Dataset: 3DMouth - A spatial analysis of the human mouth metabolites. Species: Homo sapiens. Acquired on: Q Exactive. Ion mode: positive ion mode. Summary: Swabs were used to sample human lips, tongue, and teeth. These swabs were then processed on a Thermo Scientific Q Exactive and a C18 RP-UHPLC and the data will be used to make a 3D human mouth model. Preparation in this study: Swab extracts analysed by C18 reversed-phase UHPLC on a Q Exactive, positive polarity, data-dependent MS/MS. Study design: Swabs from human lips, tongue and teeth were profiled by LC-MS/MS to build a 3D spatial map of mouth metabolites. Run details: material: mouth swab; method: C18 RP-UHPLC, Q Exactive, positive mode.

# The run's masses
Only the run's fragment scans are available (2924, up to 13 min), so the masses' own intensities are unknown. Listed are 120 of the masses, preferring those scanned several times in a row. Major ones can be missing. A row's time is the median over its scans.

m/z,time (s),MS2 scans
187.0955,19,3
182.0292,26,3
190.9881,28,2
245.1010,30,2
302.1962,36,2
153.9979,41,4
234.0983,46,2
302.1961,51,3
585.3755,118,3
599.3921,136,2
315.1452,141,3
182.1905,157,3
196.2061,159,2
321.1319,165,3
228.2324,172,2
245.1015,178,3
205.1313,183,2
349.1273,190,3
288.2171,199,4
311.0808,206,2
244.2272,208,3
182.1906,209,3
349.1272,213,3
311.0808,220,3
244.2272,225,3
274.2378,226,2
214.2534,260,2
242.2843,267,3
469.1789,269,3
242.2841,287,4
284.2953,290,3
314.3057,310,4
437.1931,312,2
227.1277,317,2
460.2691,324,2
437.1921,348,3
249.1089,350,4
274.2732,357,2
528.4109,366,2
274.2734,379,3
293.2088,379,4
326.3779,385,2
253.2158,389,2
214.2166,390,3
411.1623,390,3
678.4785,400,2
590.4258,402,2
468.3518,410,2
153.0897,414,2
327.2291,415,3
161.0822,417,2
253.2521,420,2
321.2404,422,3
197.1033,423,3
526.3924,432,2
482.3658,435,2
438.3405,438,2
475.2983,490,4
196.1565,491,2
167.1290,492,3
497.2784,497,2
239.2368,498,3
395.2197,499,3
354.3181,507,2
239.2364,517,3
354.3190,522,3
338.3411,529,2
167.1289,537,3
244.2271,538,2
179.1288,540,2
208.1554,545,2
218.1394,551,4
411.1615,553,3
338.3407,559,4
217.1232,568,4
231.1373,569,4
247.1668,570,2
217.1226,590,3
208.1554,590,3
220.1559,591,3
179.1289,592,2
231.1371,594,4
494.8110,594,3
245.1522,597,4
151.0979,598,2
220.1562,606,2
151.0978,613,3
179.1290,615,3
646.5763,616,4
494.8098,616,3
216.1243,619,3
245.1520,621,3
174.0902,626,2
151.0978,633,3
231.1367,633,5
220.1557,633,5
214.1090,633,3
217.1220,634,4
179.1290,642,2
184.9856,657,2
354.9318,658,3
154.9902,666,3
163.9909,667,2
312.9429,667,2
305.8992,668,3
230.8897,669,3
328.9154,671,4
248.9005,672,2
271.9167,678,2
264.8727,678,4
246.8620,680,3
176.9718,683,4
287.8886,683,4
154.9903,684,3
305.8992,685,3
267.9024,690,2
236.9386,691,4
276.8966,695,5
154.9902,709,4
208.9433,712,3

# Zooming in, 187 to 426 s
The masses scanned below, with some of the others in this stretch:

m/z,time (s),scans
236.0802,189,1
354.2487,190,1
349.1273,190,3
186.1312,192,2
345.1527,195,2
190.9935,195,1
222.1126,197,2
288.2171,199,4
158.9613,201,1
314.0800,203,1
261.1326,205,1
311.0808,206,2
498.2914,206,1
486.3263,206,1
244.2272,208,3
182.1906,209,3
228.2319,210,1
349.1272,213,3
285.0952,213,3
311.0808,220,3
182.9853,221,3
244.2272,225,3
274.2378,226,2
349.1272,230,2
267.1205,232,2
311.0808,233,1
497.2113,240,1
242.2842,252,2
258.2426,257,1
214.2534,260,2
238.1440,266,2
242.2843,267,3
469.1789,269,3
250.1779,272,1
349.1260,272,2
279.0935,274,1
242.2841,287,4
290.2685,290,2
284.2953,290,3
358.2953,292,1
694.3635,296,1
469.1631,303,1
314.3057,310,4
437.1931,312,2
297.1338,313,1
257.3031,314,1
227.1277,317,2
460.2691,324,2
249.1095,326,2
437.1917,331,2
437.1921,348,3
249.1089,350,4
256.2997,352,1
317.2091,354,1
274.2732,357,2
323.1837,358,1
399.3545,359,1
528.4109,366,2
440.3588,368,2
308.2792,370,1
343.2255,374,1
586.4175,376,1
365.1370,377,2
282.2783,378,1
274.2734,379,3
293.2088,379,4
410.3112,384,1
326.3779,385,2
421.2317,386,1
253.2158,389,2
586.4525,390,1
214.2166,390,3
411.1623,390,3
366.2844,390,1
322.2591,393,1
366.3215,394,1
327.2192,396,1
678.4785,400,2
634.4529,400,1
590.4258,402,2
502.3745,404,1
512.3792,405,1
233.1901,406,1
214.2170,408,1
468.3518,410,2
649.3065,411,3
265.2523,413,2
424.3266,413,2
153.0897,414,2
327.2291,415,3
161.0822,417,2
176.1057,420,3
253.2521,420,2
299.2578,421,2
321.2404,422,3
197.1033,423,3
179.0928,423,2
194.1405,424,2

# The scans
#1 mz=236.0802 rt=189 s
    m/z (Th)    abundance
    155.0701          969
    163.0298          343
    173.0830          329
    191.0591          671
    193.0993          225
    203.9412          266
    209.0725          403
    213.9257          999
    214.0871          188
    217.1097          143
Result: Mass differences fit CH3NO to 191.0591. No formula scored well. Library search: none.

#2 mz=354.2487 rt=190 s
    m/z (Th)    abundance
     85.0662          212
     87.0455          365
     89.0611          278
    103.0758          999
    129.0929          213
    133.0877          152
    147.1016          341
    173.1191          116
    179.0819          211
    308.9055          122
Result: Ion C16H36NO7+, likely [M+NH4]+ of C16H32O7; structure open. Likely class: Organooxygen compounds.
Annotated peaks:
  85.0662 C5H9O+
  87.0455 C4H7O2+
  89.0611 C4H9O2+
  103.0758 C5H11O2+
  129.0929 C7H13O2+
  133.0877 C6H13O3+
  147.1016 C7H15O3+
  173.1191 C9H17O3+

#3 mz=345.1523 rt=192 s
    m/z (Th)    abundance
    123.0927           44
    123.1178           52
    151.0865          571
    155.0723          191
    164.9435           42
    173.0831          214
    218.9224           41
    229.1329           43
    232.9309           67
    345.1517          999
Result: By mass alone: 123.1178 C9H15+, 123.0927 C7H11N2+. No formula scored well. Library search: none.

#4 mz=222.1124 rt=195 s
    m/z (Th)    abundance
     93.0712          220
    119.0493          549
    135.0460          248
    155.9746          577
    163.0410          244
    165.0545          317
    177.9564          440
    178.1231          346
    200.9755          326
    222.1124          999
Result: Ion formula C12H16NO3+; adduct and structure open.
Annotated peaks:
  93.0712 C7H9+
  119.0493 C8H7O+
  135.0460 C8H7O2+ loss of C4H9NO
  163.0410 C9H7O3+ loss of C3H9N
  165.0545 C9H9O3+ loss of C3H7N
  178.1231 C11H16NO+ loss of CO2
  222.1124 C12H16NO3+ precursor

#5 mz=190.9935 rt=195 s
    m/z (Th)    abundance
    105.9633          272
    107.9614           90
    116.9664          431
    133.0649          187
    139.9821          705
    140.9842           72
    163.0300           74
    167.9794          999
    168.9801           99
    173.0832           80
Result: Reads as inorganic or metal-containing ion.

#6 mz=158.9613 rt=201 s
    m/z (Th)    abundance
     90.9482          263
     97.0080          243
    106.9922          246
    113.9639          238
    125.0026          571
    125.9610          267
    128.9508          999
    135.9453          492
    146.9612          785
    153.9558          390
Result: Reads as salt cluster ion.

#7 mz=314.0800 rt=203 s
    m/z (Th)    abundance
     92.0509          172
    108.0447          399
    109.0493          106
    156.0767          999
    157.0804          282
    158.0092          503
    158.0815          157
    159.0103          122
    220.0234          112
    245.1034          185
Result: By mass alone: 92.0509 C6H6N+. No formula scored well. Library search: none.

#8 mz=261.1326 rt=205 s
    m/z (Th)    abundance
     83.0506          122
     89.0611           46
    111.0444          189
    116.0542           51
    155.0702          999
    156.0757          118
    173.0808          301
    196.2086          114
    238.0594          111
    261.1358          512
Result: Likely magnesium adduct ion: MgC12H19N3O2+.

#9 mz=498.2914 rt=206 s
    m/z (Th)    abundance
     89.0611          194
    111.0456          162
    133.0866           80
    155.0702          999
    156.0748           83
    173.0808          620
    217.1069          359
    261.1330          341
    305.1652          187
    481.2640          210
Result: Ion C22H44NO11+, likely [M+NH4]+ of C22H40O11; structure open. Likely class: Carboxylic acids and derivatives.
Annotated peaks:
  89.0611 C4H9O2+
  111.0456 C6H7O2+
  133.0866 C6H13O3+
  155.0702 C8H11O3+
  173.0808 C8H13O4+
  217.1069 C10H17O5+
  261.1330 C12H21O6+
  481.2640 C22H41O11+ loss of NH3

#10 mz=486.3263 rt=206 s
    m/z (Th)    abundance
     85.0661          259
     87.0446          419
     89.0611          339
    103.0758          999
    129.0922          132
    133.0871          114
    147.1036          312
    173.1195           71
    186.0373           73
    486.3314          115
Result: Tentatively C=CCOCCOCCOCCOCCOCCOCCOCCOCCOCCOC (C22H44O10, [M+NH4]+). Likely class: Organooxygen compounds.
Annotated peaks:
  85.0661 C5H9O+
  87.0446 C4H7O2+
  89.0611 C4H9O2+
  103.0758 C5H11O2+
  129.0922 C7H13O2+
  133.0871 C6H13O3+
  147.1036 C7H15O3+
  173.1195 C9H17O3+
  486.3314 C22H48NO10+ precursor
Chance of each structure for C22H44O10 [M+NH4]+:
  C=CCOCCOCCOCCOCCOCCOCCOCCOCCOCCOC 0.58
  none of these 0.42

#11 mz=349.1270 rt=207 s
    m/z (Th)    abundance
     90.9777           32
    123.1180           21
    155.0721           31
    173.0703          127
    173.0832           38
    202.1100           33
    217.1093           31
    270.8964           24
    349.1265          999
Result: By mass alone: 123.1180 C9H15+. No formula scored well. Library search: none.

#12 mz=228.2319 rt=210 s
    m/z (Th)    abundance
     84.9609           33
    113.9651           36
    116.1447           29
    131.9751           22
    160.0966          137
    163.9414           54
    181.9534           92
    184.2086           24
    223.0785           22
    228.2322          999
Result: Tentative composition C14H30NO+.

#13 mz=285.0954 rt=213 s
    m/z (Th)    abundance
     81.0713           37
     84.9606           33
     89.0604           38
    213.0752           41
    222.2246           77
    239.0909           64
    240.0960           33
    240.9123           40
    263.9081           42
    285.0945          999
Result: Ion formula C11H18NaO7+; adduct and structure open. Another ion of the same compound would help confirm this.

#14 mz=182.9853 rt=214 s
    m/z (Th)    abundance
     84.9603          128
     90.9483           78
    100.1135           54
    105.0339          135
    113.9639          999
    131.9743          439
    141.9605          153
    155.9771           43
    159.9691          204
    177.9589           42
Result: Reads as inorganic or metal-containing ion.

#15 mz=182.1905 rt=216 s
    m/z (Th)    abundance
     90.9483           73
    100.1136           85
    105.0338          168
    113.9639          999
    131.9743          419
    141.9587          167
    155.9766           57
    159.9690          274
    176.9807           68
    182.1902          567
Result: Ion formula C12H24N+; adduct and structure open. Some main peaks are unassigned, so the spectrum may be mixed.

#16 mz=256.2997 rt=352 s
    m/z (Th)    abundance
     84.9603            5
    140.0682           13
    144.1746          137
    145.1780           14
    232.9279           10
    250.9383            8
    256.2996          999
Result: Ion formula C17H38N+; adduct and structure open. This scan alone may not settle the call.
Annotated peaks:
  144.1746 C9H22N+
  256.2996 C17H38N+ precursor

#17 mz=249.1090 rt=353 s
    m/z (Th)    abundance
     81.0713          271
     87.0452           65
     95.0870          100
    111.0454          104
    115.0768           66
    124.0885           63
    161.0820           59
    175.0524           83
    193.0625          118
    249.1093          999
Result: Tentative composition C12H18NaO4+. This scan alone may not settle the call.
Annotated peaks:
  81.0713 C6H9+
  87.0452 C4H7O2+
  95.0870 C7H11+
  111.0454 C6H7O2+
  115.0768 C6H11O2+
  161.0820 C7H13O4+ loss of C5H5Na
  249.1093 C12H18NaO4+ precursor

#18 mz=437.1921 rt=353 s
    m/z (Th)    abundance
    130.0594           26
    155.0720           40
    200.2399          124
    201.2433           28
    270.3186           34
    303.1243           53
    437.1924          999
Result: Tentative composition C24H30NaO6+. This scan alone may not settle the call.

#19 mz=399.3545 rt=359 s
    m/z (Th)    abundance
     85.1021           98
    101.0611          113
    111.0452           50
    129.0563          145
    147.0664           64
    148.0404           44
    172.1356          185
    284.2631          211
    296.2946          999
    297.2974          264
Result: By mass alone: 101.0611 C5H9O2+, 85.1021 C6H13+. No formula scored well. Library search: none.

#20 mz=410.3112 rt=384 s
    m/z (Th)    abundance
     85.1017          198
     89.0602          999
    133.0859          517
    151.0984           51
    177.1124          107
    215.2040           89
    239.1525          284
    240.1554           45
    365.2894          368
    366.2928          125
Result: Ion C20H44NO7+, likely [M+NH4]+ of C20H40O7; structure open.
Annotated peaks:
  85.1017 C6H13+
  89.0602 C4H9O2+
  133.0859 C6H13O3+
  151.0984 C6H15O4+
  177.1124 C8H17O4+
  365.2894 C19H41O6+ loss of CH3NO
Chance of each structure for C20H40O7 [M+NH4]+:
  CCCCCCCCCOCCOCCOCCOCCOCCOC=O (in silico) 0.14
  none of these 0.86

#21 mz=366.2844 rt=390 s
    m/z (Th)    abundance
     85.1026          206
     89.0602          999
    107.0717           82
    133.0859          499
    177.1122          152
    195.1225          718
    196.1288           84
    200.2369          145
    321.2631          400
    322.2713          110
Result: Ion C18H40NO6+, likely [M+NH4]+ of C18H36O6; structure open.
Annotated peaks:
  85.1026 C6H13+
  89.0602 C4H9O2+
  107.0717 C4H11O3+
  133.0859 C6H13O3+
  177.1122 C8H17O4+
  195.1225 C8H19O5+
  200.2369 C13H30N+
  321.2631 C17H37O5+ loss of CH3NO

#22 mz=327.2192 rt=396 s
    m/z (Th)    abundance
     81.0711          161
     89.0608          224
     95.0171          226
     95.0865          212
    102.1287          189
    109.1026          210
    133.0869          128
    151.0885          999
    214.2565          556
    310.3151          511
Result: Tentative composition C18H31O5+. This spectrum alone may not be enough to confirm it.

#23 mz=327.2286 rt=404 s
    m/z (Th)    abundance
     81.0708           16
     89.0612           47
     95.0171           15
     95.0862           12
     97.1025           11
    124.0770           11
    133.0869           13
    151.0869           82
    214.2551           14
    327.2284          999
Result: Tentative composition C20H32NaO2+. Another ion of the same compound would help confirm this.

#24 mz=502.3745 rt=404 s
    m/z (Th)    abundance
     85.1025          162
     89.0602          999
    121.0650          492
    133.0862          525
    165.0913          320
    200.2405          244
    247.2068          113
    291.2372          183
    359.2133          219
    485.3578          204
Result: Ion C27H52NO7+, likely [M+NH4]+ of C27H48O7; structure open. Likely class: Benzene and substituted derivatives.
Annotated peaks:
  85.1025 C6H13+
  121.0650 C8H9O+
  165.0913 C10H13O2+
  247.2068 C17H27O+
Chance of each structure for C27H48O7 [M+NH4]+:
  CCCCCCC(C)(C)c1ccc(OCCOCCOCCOCCOCCOCCO)cc1 0.21
  CCCCCCCCCc1ccc(OCCOCCOCCOCCOCCOCCO)cc1 0.14
  none of these 0.65

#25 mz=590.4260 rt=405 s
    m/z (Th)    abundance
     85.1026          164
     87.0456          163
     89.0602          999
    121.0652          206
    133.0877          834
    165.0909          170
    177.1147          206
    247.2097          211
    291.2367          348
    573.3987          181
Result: Ion formula C31H60NO9+; adduct and structure open. Likely class: Phenol ethers.
Annotated peaks:
  85.1026 C6H13+
  87.0456 C4H7O2+
  121.0652 C8H9O+
  165.0909 C10H13O2+
  573.3987 C31H57O9+ loss of NH3

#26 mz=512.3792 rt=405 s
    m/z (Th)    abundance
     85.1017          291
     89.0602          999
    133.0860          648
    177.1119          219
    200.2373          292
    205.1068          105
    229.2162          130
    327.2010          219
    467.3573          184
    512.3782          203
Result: Mass differences fit CH3NO to 467.3573. By mass alone: 89.0602 C4H9O2+, 85.1017 C6H13+. No formula scored well. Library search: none.

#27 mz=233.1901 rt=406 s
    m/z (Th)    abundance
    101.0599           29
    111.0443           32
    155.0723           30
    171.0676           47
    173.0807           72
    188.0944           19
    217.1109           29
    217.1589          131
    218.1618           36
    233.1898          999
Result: Tentative composition C16H25O+. This scan alone may not settle the call.

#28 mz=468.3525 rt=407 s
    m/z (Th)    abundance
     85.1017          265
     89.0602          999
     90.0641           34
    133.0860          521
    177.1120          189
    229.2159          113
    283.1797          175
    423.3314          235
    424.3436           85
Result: Mass differences fit CH3NO to 423.3314. By mass alone: 89.0602 C4H9O2+, 85.1017 C6H13+. Ranked ion formulas (unconfirmed): C23H50NO8+, score 0.16. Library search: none.

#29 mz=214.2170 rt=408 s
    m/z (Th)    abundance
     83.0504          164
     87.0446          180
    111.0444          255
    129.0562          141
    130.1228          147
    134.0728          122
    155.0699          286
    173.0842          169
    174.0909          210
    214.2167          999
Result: Ion C13H28NO+, likely [M+H]+ of C13H27NO; structure open.

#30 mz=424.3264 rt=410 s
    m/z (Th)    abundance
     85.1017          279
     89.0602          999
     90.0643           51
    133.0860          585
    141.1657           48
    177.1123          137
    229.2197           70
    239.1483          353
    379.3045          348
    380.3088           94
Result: Tentative composition C21H46NO7+.
Annotated peaks:
  85.1017 C6H13+
  89.0602 C4H9O2+
  133.0860 C6H13O3+
  141.1657 C10H21+
  177.1123 C8H17O4+
  239.1483 C10H23O6+
  379.3045 C20H43O6+ loss of CH3NO
Chance of each structure for C21H42O7 [M+NH4]+:
  CCCCCCCCCCOCCOCCOCCOCCOCCOC=O (in silico) 0.13
  none of these 0.87

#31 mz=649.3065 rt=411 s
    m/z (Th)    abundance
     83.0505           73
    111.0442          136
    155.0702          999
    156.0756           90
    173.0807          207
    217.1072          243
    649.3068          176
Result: Tentative composition C30H49O15+.
Annotated peaks:
  83.0505 C5H7O+
  111.0442 C6H7O2+
  155.0702 C8H11O3+
  173.0807 C8H13O4+
  217.1072 C10H17O5+
  649.3068 C30H49O15+ precursor
Chance of each structure for C30H48O15 [M+H]+:
  O=C1CCCCC(=O)OCCOCCOC(=O)CCCCC(=O)OCCOCCOC(=O)CCCCC(=O)OCCOCCO1 (in silico) 0.22
  none of these 0.78

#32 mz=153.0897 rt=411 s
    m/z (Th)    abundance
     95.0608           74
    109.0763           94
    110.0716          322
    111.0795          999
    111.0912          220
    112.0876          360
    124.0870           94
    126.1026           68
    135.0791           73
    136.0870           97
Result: Mass differences fit C2H2O to 111.0795. By mass alone: 109.0763 C6H9N2+, 95.0608 C5H7N2+. No formula scored well. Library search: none.

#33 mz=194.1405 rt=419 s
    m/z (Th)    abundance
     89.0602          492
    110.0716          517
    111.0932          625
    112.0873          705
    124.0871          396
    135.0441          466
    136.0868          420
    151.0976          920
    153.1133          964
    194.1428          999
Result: By mass alone: 111.0932 C6H11N2+, 89.0602 C4H9O2+. No formula scored well. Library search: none.

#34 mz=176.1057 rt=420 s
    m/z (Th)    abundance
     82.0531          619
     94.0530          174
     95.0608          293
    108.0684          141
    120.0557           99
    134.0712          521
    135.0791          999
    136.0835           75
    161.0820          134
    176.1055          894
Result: No formula scored well. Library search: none.

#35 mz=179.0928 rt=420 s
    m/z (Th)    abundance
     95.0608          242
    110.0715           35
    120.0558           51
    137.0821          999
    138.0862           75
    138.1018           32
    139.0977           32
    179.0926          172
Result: Ion C8H11N4O+, likely [M+H]+ of C8H10N4O; structure open.
Annotated peaks:
  95.0608 C5H7N2+ loss of C3H4N2O
  120.0558 C6H6N3+ loss of C2H5NO
  137.0821 C6H9N4+ loss of C2H2O
  179.0926 C8H11N4O+ precursor

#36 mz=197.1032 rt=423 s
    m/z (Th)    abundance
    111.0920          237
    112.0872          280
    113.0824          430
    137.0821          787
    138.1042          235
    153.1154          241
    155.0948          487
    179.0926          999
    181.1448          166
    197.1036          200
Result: Ion C8H13N4O2+, likely [M+H]+ of C8H12N4O2; structure open.
Annotated peaks:
  111.0920 C6H11N2+ loss of C2H2N2O2
  112.0872 C5H10N3+ loss of C3H3NO2
  113.0824 C4H9N4+ loss of C4H4O2
  137.0821 C6H9N4+ loss of C2H4O2
  138.1042 C7H12N3+ loss of CHNO2
  153.1154 C7H13N4+ loss of CO2
  179.0926 C8H11N4O+ loss of H2O
  197.1036 C8H13N4O2+ precursor

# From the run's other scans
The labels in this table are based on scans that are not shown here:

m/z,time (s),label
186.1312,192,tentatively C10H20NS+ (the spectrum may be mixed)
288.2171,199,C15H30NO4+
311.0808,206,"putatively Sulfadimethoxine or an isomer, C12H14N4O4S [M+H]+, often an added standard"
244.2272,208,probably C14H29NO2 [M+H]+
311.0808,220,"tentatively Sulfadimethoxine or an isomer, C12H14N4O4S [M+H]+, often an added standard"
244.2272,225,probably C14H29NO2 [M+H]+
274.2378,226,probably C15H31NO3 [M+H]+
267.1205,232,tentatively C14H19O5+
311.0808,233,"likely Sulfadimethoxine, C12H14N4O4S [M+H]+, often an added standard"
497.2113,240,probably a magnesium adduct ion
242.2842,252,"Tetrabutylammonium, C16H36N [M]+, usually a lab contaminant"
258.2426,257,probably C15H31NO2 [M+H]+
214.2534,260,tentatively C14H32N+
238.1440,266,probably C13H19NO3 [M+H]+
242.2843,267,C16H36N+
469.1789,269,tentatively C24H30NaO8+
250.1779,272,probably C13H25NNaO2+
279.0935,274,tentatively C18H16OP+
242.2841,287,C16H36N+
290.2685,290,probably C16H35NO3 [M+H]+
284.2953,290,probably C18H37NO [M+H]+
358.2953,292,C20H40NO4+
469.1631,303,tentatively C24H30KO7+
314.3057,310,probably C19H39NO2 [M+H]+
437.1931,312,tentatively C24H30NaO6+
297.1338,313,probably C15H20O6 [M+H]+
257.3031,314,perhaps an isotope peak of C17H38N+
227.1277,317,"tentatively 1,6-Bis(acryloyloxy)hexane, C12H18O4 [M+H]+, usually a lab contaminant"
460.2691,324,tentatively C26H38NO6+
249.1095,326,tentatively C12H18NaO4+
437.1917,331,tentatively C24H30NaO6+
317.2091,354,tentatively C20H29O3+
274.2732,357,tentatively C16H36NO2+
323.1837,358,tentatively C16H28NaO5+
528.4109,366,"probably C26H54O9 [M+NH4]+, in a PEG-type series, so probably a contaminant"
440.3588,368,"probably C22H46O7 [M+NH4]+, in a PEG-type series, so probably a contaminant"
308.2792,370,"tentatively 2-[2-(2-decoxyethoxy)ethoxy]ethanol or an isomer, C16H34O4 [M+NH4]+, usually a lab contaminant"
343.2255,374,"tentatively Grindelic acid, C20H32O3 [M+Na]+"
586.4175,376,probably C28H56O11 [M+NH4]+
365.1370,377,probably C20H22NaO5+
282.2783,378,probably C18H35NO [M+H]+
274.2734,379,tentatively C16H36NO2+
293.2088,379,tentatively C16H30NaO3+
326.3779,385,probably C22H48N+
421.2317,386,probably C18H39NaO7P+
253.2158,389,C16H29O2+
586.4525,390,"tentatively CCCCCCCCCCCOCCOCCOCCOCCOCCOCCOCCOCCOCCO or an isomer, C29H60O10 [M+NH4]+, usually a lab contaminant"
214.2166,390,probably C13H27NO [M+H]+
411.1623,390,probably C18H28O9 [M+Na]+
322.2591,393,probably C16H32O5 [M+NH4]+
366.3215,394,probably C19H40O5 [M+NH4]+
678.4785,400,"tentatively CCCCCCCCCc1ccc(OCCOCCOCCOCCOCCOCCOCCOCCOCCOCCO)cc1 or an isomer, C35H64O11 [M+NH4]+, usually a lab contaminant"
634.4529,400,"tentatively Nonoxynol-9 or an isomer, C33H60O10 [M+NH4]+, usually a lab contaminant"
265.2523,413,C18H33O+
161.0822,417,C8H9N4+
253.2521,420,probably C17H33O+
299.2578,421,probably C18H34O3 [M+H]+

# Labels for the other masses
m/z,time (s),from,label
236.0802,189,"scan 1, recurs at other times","not assigned (perhaps background, or a peak's tail)"
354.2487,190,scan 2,probably C16H32O7 [M+NH4]+
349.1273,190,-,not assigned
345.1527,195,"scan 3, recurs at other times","not assigned (perhaps background, or a peak's tail)"
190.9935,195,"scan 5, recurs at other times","probably an inorganic or metal-containing ion (perhaps background, or a peak's tail)"
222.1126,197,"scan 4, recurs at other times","C12H16NO3+ (perhaps background, or a peak's tail)"
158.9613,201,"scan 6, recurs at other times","probably a salt cluster ion (perhaps background, or a peak's tail)"
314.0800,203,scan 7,not assigned
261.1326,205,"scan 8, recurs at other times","probably a magnesium adduct ion (perhaps background, or a peak's tail)"
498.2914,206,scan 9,probably C22H40O11 [M+NH4]+
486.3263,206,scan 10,"tentatively C=CCOCCOCCOCCOCCOCCOCCOCCOCCOCCOC, C22H44O10 [M+NH4]+, usually a lab contaminant"
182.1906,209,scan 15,probably C12H24N+ (the spectrum may be mixed)
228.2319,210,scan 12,tentatively C14H30NO+
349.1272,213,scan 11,not assigned
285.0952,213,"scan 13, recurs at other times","probably C11H18NaO7+ (perhaps background, or a peak's tail)"
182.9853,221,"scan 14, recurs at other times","probably an inorganic or metal-containing ion (perhaps background, or a peak's tail)"
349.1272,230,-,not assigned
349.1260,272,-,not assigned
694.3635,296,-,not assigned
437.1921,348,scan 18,tentatively C24H30NaO6+
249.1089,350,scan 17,tentatively C12H18NaO4+
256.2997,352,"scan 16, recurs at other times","probably C17H38N+ (perhaps background, or a peak's tail)"
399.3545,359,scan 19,not assigned
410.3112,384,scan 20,probably C20H40O7 [M+NH4]+
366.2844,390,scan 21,probably C18H36O6 [M+NH4]+
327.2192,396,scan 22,tentatively C18H31O5+
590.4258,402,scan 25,"C31H60NO9+, in a PEG-type series, so probably a contaminant"
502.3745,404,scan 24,"probably C27H48O7 [M+NH4]+, in a PEG-type series, so probably a contaminant"
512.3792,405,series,"probably an ethoxylated polymer, one of a series with steps of C2H4O"
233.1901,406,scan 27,tentatively C16H25O+
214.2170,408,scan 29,probably C13H27NO [M+H]+
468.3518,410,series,"probably an ethoxylated polymer, one of a series with steps of C2H4O"
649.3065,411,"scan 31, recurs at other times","tentatively C30H49O15+ (perhaps background, or a peak's tail)"
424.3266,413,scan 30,"tentatively C21H46NO7+, in a PEG-type series, so probably a contaminant"
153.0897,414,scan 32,not assigned
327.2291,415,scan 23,tentatively C20H32NaO2+
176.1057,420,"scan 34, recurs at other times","not assigned (perhaps background, or a peak's tail)"
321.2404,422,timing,probably [M+Na]+ of the molecule that gives 299.2578 (C18H34O3)
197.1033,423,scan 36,probably C8H12N4O2 [M+H]+
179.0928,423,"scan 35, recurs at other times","probably C8H10N4O [M+H]+ (perhaps background, or a peak's tail)"
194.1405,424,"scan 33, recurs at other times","not assigned (perhaps background, or a peak's tail)"

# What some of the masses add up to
- At 421 s, 2 masses probably come from one molecule, C18H34O3: 299.2578 [M+H]+ and 321.2404 [M+Na]+.